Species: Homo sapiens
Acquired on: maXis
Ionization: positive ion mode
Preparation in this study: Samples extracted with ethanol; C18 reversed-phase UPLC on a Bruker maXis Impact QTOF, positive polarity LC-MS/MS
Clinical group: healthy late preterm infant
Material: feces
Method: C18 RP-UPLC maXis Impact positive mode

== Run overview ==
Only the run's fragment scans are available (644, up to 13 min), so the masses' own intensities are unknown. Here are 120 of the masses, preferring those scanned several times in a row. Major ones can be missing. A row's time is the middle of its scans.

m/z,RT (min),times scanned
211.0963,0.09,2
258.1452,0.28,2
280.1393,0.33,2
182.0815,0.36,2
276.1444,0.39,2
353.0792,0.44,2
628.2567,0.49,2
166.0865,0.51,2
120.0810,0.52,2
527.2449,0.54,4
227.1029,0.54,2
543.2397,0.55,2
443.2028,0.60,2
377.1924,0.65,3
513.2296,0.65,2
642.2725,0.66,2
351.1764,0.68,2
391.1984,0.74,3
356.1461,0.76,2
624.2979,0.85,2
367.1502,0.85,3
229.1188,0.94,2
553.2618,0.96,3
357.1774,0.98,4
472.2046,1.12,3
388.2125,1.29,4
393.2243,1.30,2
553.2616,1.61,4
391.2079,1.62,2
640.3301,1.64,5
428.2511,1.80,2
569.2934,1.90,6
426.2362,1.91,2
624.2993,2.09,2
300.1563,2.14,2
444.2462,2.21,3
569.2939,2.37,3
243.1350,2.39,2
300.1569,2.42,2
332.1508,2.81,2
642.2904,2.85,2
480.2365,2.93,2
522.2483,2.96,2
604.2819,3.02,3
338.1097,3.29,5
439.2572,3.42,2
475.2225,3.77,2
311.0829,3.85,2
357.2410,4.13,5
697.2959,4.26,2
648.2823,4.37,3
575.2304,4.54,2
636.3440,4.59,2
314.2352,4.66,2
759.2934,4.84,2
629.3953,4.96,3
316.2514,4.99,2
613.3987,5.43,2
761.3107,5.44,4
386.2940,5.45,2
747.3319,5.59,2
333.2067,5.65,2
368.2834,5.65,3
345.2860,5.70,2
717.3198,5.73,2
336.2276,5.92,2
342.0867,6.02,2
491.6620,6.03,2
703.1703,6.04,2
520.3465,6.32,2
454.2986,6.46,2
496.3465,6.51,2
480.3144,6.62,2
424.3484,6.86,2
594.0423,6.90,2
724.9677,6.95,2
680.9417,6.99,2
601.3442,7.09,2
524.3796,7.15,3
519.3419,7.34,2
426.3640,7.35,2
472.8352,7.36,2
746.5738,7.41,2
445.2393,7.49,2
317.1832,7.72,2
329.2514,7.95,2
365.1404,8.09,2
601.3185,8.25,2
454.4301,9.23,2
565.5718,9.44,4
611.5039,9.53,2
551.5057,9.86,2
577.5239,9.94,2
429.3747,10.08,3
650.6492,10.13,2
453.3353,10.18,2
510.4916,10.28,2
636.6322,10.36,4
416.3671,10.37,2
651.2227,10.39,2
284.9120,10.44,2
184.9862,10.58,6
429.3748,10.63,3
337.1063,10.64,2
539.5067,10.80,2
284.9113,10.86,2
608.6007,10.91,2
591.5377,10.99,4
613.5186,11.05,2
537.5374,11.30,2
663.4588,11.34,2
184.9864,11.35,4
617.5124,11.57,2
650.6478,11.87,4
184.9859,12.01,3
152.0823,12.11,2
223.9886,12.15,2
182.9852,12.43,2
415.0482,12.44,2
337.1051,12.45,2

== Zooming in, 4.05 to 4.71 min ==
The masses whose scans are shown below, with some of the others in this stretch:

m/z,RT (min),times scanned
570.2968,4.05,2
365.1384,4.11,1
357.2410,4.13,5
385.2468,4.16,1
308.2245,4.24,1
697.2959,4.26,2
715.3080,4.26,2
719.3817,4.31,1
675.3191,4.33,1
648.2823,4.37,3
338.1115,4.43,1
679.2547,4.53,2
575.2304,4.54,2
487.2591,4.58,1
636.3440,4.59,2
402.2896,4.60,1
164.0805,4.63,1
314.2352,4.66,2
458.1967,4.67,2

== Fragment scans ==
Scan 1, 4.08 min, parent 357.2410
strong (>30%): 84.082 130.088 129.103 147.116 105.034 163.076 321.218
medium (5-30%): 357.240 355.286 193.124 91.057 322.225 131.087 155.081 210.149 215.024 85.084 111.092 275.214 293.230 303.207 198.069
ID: C18H33N2O5+; most likely C18H32N2O5 as [M+H]+. No structure assigned. Estimated probability 0.94. Class: Carboxylic acids and derivatives.
Peak assignments:
- 357.240 C18H33N2O5+ (precursor)
- 321.218 C18H29N2O3+
- 303.207 C18H27N2O2+
- 275.214 C17H27N2O+
- 210.149 C12H20NO2+
- 193.124 C12H17O2+
- 163.076 C10H11O2+
- 155.081 C7H11N2O2+
- 147.116 C11H15+
- 131.087 C10H11+
- 130.088 C6H12NO2+
- 129.103 C6H13N2O+
- 111.092 C6H11N2+
- 105.034 C7H5O+
- 84.082 C5H10N+

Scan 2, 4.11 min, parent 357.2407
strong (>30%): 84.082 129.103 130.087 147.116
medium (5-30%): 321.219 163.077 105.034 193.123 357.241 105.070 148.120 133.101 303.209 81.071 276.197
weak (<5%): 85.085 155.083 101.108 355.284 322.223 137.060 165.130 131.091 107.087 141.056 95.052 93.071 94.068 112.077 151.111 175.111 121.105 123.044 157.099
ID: Level 3: related to FA 10:1 amide of lysine, with +C2H2O2 (+58.0055 Da). That gives C18H32N2O5 ([M+H]+). Treat the relationship as a lead only.
Peak assignments:
- 357.241 C18H33N2O5+ (precursor)
- 321.219 C18H29N2O3+
- 193.123 C12H17O2+
- 147.116 C11H15+
- 137.060 C8H9O2+
- 130.087 C6H12NO2+
- 129.103 C6H13N2O+
- 112.077 C6H10NO+
- 107.087 C8H11+
- 101.108 C5H13N2+
- 93.071 C7H9+
- 84.082 C5H10N+
- 81.071 C6H9+

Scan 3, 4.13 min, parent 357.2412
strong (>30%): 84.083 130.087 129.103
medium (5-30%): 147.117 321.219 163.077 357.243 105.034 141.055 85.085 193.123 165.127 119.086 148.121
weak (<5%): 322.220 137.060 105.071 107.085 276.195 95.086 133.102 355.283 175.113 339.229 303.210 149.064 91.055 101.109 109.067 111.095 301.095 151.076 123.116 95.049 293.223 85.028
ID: C18H33N2O5+; most likely C18H32N2O5 as [M+H]+. No structure assigned. Estimated probability 0.96. Class: Carboxylic acids and derivatives.
Peak assignments:
- 357.243 C18H33N2O5+ (precursor)
- 321.219 C18H29N2O3+
- 193.123 C12H17O2+
- 165.127 C11H17O+
- 163.077 C10H11O2+
- 147.117 C11H15+
- 141.055 C7H9O3+
- 137.060 C8H9O2+
- 130.087 C6H12NO2+
- 129.103 C6H13N2O+
- 119.086 C9H11+
- 105.071 C8H9+
- 105.034 C7H5O+

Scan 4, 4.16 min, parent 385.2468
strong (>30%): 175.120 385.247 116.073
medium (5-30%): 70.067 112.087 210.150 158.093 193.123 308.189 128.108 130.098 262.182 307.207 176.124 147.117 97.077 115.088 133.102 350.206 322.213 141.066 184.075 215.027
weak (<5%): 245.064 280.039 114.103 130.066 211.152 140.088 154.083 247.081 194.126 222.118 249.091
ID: C18H33N4O5+; most likely C18H32N4O5 as [M+H]+. No structure assigned. Estimated probability 0.96. Class: Carboxylic acids and derivatives.
Peak assignments:
- 385.247 C18H33N4O5+ (precursor)
- 350.206 C18H28N3O4+
- 322.213 C17H28N3O3+
- 308.189 C17H26NO4+
- 262.182 C16H24NO2+
- 210.150 C12H20NO2+
- 193.123 C12H17O2+
- 175.120 C6H15N4O2+
- 158.093 C6H12N3O2+
- 154.083 C3H12N3O4+
- 147.117 C11H15+
- 141.066 C6H9N2O2+
- 133.102 C10H13+
- 130.098 C5H12N3O+
- 130.066 C9H8N+
- 128.108 C7H14NO+
- 116.073 C5H10NO2+
- 115.088 C5H11N2O+
- 114.103 C5H12N3+
- 112.087 C5H10N3+
- 97.077 C5H9N2+
- 70.067 C4H8N+

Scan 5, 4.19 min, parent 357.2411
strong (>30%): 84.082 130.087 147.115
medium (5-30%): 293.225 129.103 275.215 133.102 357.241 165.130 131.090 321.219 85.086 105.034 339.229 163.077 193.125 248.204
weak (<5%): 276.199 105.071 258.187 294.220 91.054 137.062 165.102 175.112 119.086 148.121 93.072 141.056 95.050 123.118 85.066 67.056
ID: C18H33N2O5+; most likely C18H32N2O5 as [M+H]+. No structure assigned. Estimated probability 0.96. Class: Carboxylic acids and derivatives.
Peak assignments:
- 357.241 C18H33N2O5+ (precursor)
- 339.229 C18H31N2O4+
- 321.219 C18H29N2O3+
- 293.225 C17H29N2O2+
- 276.199 C17H26NO2+
- 275.215 C17H27N2O+
- 248.204 C16H26NO+
- 193.125 C12H17O2+
- 165.130 C11H17O+
- 163.077 C10H11O2+
- 133.102 C10H13+
- 130.087 C6H12NO2+
- 129.103 C6H13N2O+
- 105.034 C7H5O+
- 84.082 C5H10N+

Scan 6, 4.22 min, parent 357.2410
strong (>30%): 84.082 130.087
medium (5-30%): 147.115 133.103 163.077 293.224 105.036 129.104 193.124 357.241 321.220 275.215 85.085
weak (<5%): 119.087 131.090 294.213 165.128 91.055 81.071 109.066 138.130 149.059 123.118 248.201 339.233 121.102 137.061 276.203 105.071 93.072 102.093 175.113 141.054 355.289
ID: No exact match. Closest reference: FA 11:1 amide of lysine ([M+H]+ 313.2486), shifted by +43.9898 (+CO2). Ion C18H33N2O5+, neutral C18H32N2O5. The scaffold is a hypothesis.
Peak assignments:
- 357.241 C18H33N2O5+ (precursor)
- 193.124 C12H17O2+
- 137.061 C8H9O2+
- 130.087 C6H12NO2+
- 129.104 C6H13N2O+
- 121.102 C9H13+
- 102.093 C5H12NO+
- 91.055 C7H7+
- 84.082 C5H10N+
- 81.071 C6H9+

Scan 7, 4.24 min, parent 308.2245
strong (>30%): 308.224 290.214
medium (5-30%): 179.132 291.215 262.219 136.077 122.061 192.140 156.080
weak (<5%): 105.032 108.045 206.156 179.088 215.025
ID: C18H30NO3+; most likely C18H29NO3 as [M+H]+. No structure assigned. Estimated probability 0.98. Class: Pyridines and derivatives.
Peak assignments:
- 308.224 C18H30NO3+ (precursor)
- 290.214 C18H28NO2+
- 262.219 C17H28NO+
- 206.156 C13H20NO+
- 192.140 C12H18NO+
- 136.077 C8H10NO+
- 122.061 C7H8NO+
- 108.045 C6H6NO+

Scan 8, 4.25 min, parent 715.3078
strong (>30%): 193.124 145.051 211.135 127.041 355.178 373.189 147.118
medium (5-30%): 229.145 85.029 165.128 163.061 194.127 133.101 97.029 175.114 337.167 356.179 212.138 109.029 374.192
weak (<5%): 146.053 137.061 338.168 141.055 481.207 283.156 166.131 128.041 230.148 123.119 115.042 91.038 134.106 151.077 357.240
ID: By mass alone: 147.118 C11H15+, 85.029 C4H5O2+.

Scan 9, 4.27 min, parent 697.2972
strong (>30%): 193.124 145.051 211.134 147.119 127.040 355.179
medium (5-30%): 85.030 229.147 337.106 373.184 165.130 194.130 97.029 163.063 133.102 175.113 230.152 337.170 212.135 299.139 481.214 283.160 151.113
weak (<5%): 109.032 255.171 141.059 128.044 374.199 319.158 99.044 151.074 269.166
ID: Best ion formula, uncertain: C30H49O18+. Estimated probability 0.50.
Peak assignments:
- 481.214 C17H37O15+
- 355.179 C18H27O7+
- 229.147 C12H21O4+
- 211.134 C12H19O3+
- 193.124 C12H17O2+
- 175.113 C12H15O+
- 151.113 C10H15O+
- 147.119 C11H15+
- 145.051 C6H9O4+
- 133.102 C10H13+
- 127.040 C6H7O3+
- 97.029 C5H5O2+
- 85.030 C4H5O2+

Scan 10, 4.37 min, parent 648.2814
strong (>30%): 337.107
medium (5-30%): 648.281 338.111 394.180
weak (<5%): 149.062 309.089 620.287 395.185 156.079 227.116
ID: Ranked ion formulas (unconfirmed): C29H47NO13P+, score 0.08.

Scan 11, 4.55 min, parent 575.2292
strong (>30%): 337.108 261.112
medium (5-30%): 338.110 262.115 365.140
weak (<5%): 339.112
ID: Best ion formula, uncertain: C31H36NaO9+. Estimated probability 0.60.

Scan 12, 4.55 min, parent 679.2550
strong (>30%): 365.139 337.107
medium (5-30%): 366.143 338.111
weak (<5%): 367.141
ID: Ranked ion formulas (unconfirmed): C40H39O10+, score 0.19.

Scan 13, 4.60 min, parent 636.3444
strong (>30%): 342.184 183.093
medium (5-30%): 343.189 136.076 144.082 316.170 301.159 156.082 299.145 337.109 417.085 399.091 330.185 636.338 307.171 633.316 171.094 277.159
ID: By mass alone: 156.082 C11H10N+, 144.082 C10H10N+.

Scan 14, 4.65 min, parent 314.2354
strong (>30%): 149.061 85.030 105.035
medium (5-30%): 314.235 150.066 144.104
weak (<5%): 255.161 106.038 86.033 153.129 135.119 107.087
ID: acylcarnitine; CAR 10:1; C17H31NO4; [M+H]+.
Peak assignments:
- 314.235 C17H32NO4+ (precursor)
- 255.161 C14H23O4+
- 149.061 C9H9O2+
- 144.104 C7H14NO2+
- 105.035 C7H5O+
- 85.030 C4H5O2+

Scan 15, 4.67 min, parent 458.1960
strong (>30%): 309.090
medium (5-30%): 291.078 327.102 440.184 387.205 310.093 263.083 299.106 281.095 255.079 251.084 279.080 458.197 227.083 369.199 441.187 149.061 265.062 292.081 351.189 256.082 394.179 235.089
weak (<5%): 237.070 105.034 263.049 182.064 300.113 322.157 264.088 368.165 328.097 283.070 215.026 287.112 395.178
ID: C23H28N3O7+; most likely C23H27N3O7 as [M+H]+. No structure assigned. Estimated probability 0.91.
Peak assignments:
- 458.197 C23H28N3O7+ (precursor)
- 440.184 C23H26N3O6+
- 394.179 C22H24N3O4+
- 322.157 C19H20N3O2+
- 309.090 C17H13N2O4+
- 265.062 C15H9N2O3+
- 263.083 C16H11N2O2+
- 256.082 C11H14NO6+
- 255.079 C14H11N2O3+
- 251.084 C15H11N2O2+
- 235.089 C15H11N2O+
- 227.083 C13H11N2O2+
- 149.061 C9H9O2+
- 105.034 C7H5O+

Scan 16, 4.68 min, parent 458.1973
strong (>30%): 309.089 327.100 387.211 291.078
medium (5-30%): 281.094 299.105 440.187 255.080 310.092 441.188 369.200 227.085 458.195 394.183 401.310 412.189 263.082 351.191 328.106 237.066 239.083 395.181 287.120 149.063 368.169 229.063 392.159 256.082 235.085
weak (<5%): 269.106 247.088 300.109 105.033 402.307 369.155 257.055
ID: C23H28N3O7+; most likely C23H27N3O7 as [M+H]+. No structure assigned. Estimated probability 0.91.
Peak assignments:
- 458.195 C23H28N3O7+ (precursor)
- 440.187 C23H26N3O6+
- 412.189 C22H26N3O5+
- 309.089 C17H13N2O4+
- 299.105 C16H15N2O4+
- 281.094 C16H13N2O3+
- 263.082 C16H11N2O2+
- 255.080 C14H11N2O3+
- 247.088 C16H11N2O+
- 239.083 C14H11N2O2+
- 237.066 C14H9N2O2+
- 229.063 C12H9N2O3+
- 227.085 C18H11+
- 105.033 C7H5O+

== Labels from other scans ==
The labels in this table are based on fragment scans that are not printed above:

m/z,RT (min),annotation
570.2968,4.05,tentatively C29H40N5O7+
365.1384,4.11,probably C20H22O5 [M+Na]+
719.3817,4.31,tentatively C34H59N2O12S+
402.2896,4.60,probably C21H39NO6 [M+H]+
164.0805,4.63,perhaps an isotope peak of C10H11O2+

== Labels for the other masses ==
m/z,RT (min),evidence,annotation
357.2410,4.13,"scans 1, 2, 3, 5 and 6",probably C18H32N2O5 [M+H]+
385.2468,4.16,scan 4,probably C18H32N4O5 [M+H]+
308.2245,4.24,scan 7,probably C18H29NO3 [M+H]+
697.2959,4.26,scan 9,tentatively C30H49O18+
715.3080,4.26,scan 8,no label
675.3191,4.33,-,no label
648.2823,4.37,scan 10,no label
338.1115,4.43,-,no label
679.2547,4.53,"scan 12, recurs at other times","no label (perhaps background, or a peak's tail)"
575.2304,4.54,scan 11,tentatively C31H36NaO9+
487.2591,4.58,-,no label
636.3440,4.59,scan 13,no label
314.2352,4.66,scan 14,"CAR 10:1, C17H31NO4 [M+H]+"
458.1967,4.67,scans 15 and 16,probably C23H27N3O7 [M+H]+